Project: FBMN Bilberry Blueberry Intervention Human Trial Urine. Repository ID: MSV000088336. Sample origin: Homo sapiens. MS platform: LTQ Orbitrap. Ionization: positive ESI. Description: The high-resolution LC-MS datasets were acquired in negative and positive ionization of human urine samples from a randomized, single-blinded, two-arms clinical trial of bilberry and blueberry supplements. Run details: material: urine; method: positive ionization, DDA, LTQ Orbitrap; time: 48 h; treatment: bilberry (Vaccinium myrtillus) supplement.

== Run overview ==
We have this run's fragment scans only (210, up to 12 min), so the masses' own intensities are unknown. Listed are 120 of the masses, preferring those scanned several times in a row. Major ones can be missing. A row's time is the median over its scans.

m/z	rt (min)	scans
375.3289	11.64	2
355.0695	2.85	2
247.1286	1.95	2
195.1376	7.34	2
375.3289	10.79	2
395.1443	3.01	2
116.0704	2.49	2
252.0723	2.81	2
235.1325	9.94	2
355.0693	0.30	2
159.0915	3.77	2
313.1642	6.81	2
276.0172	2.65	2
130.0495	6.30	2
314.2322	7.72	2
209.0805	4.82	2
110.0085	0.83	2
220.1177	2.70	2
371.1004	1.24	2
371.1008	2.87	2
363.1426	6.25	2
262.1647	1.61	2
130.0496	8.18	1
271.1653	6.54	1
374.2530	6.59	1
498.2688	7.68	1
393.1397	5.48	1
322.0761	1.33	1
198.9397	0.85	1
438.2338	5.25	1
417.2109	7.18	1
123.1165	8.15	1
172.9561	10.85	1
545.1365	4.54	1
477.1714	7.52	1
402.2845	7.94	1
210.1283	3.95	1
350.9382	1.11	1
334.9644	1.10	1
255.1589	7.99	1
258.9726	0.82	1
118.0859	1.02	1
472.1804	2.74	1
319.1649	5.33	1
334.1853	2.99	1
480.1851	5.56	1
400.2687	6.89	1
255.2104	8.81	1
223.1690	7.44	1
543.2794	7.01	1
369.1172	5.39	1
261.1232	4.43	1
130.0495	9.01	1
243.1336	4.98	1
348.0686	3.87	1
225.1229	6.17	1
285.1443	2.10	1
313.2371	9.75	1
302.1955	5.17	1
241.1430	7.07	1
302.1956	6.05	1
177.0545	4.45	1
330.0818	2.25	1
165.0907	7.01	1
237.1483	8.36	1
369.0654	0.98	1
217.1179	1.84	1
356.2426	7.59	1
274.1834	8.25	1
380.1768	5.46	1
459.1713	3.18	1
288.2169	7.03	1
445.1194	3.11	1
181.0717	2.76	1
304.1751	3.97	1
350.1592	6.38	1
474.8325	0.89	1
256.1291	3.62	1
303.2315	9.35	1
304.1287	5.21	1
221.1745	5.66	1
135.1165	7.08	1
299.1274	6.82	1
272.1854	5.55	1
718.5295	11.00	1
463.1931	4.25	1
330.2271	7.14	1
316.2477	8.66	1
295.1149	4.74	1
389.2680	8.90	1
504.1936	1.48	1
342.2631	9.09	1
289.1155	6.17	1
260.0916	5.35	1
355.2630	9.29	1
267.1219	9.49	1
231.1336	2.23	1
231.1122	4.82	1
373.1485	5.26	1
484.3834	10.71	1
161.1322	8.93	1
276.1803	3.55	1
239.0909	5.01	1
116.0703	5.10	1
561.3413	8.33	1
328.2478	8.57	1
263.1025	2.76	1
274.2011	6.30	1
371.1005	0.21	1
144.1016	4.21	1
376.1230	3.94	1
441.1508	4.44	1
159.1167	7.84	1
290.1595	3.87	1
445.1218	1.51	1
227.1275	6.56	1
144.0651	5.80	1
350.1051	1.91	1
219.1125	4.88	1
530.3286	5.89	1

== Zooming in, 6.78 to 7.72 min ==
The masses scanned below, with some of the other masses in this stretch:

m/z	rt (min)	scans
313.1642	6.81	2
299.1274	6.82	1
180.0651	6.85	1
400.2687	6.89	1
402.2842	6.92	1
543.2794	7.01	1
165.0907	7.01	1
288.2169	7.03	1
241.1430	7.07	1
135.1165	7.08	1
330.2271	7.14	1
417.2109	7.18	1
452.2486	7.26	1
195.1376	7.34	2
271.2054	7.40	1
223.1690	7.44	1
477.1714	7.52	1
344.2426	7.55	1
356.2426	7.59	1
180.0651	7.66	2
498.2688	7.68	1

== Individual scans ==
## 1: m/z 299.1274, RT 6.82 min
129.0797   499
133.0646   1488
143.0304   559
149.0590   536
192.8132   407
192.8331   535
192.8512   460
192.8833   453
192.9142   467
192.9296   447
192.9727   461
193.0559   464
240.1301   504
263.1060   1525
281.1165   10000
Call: Precursor loses H2O to 281.1165, 2 H2O to 263.1060. Ion C18H19O4+, likely [M+H]+ of C18H18O4; structure open. A better scan would help confirm this. (p = 0.79).
Chance of each structure for C18H18O4 [M+H]+:
  Enterolactone, O=C1OCC(Cc2cccc(O)c2)C1Cc1cccc(O)c1 (17%)
  not listed (83%)

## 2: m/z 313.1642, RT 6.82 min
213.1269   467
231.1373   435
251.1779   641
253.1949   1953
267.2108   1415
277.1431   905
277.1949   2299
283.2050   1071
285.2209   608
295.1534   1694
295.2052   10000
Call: Precursor loses H2O to 295.1534. The ion is C16H25O6+. A better scan would help confirm this. Much of the strong signal is not assigned to this ion.

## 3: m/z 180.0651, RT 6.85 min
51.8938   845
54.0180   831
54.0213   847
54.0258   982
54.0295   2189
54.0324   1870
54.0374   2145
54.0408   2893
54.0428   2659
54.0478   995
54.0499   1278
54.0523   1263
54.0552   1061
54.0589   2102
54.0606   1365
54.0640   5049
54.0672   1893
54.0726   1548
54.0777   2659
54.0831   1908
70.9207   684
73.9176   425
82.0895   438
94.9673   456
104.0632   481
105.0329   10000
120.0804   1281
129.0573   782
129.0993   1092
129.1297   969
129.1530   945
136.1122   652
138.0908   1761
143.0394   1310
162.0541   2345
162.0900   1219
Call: Precursor loses H2O to 162.0541, C2H5NO2 to 105.0329. The ion is C9H10NO3+. A better scan would help confirm this. Much of the strong signal is not assigned to this ion.

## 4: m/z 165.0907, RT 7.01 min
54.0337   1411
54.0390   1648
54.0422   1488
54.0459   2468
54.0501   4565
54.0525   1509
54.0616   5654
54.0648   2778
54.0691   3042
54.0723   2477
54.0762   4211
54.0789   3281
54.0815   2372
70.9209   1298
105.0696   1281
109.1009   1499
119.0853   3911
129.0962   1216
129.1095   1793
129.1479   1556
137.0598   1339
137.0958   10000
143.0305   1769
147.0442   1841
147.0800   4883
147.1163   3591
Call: Precursor loses H2O to 147.0800, CO to 137.0958, C2H4 to 137.0598, CH2O2 to 119.0853. Ion C10H13O2+, likely [M+H]+ of C10H12O2; structure open. Much of the strong signal is not assigned to this ion.

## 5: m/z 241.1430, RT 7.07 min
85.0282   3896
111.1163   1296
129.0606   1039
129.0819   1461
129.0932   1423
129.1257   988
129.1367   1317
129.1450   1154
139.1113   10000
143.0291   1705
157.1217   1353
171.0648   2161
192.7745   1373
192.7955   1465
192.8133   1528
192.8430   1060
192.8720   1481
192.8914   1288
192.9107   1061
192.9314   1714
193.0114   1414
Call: Tentative composition C13H21O4+. A better scan would help confirm this. Much of the strong signal is not assigned to this ion.

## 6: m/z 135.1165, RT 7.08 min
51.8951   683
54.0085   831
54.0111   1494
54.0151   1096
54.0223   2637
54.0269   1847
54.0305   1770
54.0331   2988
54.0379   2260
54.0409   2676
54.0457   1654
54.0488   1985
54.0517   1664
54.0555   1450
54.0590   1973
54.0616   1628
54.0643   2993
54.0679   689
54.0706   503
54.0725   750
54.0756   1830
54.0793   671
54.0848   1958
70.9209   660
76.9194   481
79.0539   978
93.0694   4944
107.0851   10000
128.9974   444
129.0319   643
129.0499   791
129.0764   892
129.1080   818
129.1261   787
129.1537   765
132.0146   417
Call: Precursor loses C2H4 to 107.0851, C3H6 to 93.0694. The ion is C10H15+. Much of the strong signal is not assigned to this ion.

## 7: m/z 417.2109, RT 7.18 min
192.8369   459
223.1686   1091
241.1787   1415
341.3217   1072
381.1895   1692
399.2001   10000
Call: Precursor loses H2O to 399.2001, 2 H2O to 381.1895, C6H8O6 to 241.1787. Tentative composition C20H33O9+. Another ion of the same compound would help confirm this. (p = 0.53)

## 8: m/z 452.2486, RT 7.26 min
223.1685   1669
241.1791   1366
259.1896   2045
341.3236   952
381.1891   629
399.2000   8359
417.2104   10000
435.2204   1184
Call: Tentative composition C20H38NO10+. (p = 0.57)

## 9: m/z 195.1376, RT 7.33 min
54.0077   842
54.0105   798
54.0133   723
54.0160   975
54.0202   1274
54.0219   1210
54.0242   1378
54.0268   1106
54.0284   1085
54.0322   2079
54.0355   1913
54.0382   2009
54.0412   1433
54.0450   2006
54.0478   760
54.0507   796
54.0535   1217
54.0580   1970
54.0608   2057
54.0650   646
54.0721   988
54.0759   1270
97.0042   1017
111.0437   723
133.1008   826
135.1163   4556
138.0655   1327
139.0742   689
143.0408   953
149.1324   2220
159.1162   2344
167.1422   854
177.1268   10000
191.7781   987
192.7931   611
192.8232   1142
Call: Precursor loses H2O to 177.1268, 2 H2O to 159.1162, CH2O2 to 149.1324, C2H4O2 to 135.1163. Ion C12H19O2+, likely [M+H]+ of C12H18O2; structure open. Much of the strong signal is not assigned to this ion.

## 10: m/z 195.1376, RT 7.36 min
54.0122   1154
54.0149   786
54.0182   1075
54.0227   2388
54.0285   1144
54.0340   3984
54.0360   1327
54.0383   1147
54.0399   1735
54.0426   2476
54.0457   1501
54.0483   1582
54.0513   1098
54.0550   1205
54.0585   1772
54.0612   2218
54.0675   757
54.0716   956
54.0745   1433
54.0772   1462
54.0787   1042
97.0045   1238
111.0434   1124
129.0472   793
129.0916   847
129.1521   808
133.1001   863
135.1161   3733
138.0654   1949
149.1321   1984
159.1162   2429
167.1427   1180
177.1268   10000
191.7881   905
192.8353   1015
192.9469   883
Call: Precursor loses H2O to 177.1268, 2 H2O to 159.1162, CH2O2 to 149.1321, C2H4O2 to 135.1161. The ion is C12H19O2+. Much of the strong signal is not assigned to this ion.

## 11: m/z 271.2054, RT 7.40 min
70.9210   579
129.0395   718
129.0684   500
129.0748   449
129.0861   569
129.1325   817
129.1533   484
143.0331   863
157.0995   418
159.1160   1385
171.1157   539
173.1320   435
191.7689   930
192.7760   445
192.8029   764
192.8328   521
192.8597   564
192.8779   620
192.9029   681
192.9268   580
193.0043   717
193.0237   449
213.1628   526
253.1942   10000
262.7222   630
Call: The ion is C19H27O+. (p = 0.94).
Chance of each structure:
  Androsta-3,5-dien-17-one, CC12CCC3C(CC=C4C=CCCC43C)C1CCC2=O as [M+H]+ (15%)
  CC1=CC2=CCC3C(CCC4(C)C(=O)CCC34)C2CC1 as [M+H]+ (10%)
  CC12CCCCC1=CCC1C2=CCC2(C)C(=O)CCC12 as [M+H]+ (6%)
  Dehydroepiandrosterone, CC12CCC3C(CC=C4CC(O)CCC43C)C1CCC2=O as [M+H-H2O]+ (5%)
  not listed (64%)

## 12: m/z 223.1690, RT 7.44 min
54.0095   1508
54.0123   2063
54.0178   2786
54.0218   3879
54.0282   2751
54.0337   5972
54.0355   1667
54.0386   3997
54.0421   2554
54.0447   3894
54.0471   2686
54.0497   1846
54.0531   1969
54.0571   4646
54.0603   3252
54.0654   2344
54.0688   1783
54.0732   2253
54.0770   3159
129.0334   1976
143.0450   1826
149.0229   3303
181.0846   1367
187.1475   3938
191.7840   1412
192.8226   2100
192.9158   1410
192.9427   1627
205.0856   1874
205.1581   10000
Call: Precursor loses H2O to 205.1581, 2 H2O to 187.1475. Tentative composition C14H23O2+. Much of the strong signal is not assigned to this ion.

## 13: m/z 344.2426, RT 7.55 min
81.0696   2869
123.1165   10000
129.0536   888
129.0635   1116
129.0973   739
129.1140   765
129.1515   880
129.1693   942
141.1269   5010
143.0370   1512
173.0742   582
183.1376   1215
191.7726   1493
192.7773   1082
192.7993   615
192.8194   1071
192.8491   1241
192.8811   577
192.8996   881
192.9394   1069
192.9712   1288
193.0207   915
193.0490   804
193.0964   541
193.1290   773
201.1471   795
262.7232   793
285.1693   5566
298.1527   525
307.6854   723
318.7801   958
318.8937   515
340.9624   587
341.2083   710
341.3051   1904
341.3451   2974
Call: The ion is C18H34NO5+. (p = 0.92)

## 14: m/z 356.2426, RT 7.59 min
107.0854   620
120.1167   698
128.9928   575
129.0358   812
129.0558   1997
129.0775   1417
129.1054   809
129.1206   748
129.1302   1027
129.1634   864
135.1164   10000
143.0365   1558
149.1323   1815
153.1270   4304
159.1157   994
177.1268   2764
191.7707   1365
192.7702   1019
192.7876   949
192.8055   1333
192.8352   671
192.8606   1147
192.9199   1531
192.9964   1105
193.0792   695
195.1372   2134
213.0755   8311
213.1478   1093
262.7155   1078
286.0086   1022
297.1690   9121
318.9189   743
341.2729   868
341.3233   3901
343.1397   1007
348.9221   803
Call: Precursor loses C3H9N to 297.1690. Ion C19H34NO5+, likely [M+H]+ of C19H33NO5; structure open. (p = 0.78)

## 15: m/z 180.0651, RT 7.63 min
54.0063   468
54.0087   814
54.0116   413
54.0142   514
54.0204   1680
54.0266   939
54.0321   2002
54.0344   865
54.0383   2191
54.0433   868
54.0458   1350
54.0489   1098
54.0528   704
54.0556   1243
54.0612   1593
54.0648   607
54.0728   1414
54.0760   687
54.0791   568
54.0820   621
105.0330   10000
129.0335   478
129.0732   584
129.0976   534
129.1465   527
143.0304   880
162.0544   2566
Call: Precursor loses H2O to 162.0544, C2H5NO2 to 105.0330. Tentatively Hippuric acid, O=C(O)CNC(=O)c1ccccc1 or a related isomer (C9H9NO3, [M+H]+). (p = 0.67). Class: Benzene and substituted derivatives.
Chance of each structure for C9H9NO3 [M+H]+:
  Hippuric acid, O=C(O)CNC(=O)c1ccccc1 (30%)
  not listed (70%)

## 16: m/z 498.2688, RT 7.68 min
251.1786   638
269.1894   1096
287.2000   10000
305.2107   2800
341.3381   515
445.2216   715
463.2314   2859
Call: Ion C25H40NO9+, likely [M+NH4]+ of C25H36O9; structure open. (p = 0.98). Class: Steroids and steroid derivatives.
Chance of each structure for C25H36O9 [M+NH4]+:
  11-Oxo-androsterone glucuronide, CC12CC(=O)C3C(CCC4CC(OC5OC(C(=O)O)C(O)C(O)C5O)CCC43C)C1CCC2=O (31%)
  not listed (69%)

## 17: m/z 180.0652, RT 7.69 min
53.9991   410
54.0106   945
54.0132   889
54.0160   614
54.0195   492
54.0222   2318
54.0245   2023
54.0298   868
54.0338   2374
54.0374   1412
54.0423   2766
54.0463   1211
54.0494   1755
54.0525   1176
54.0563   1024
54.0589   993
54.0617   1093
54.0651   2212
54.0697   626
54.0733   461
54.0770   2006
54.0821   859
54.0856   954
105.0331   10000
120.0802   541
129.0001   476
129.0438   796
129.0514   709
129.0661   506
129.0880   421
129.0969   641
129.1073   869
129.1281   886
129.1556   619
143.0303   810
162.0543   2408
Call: Precursor loses H2O to 162.0543, C2H5NO2 to 105.0331. The ion is C9H10NO3+. A better scan would help confirm this.

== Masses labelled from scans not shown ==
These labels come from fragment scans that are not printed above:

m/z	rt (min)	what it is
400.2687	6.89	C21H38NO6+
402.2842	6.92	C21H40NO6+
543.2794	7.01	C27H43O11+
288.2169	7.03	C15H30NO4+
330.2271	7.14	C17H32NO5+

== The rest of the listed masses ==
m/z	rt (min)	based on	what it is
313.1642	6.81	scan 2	probably C16H25O6+ (the spectrum may be mixed)
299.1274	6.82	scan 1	probably C18H18O4 [M+H]+
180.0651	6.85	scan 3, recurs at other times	probably C9H10NO3+ (the spectrum may be mixed) (perhaps background, or a peak's tail)
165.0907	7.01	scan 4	probably C10H12O2 [M+H]+ (the spectrum may be mixed)
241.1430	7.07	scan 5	tentatively C13H21O4+ (the spectrum may be mixed)
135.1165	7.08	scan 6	probably C10H15+ (the spectrum may be mixed)
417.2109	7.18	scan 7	tentatively C20H33O9+
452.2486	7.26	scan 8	tentatively C20H38NO10+
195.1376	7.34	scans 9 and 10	probably C12H18O2 [M+H]+ (the spectrum may be mixed)
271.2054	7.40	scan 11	C19H27O+
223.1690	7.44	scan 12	tentatively C14H23O2+ (the spectrum may be mixed)
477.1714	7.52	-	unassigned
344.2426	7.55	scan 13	C18H34NO5+
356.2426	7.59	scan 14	probably C19H33NO5 [M+H]+
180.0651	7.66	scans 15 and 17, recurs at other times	tentatively Hippuric acid or an isomer, C9H9NO3 [M+H]+ (perhaps background, or a peak's tail)
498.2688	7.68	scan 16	probably C25H36O9 [M+NH4]+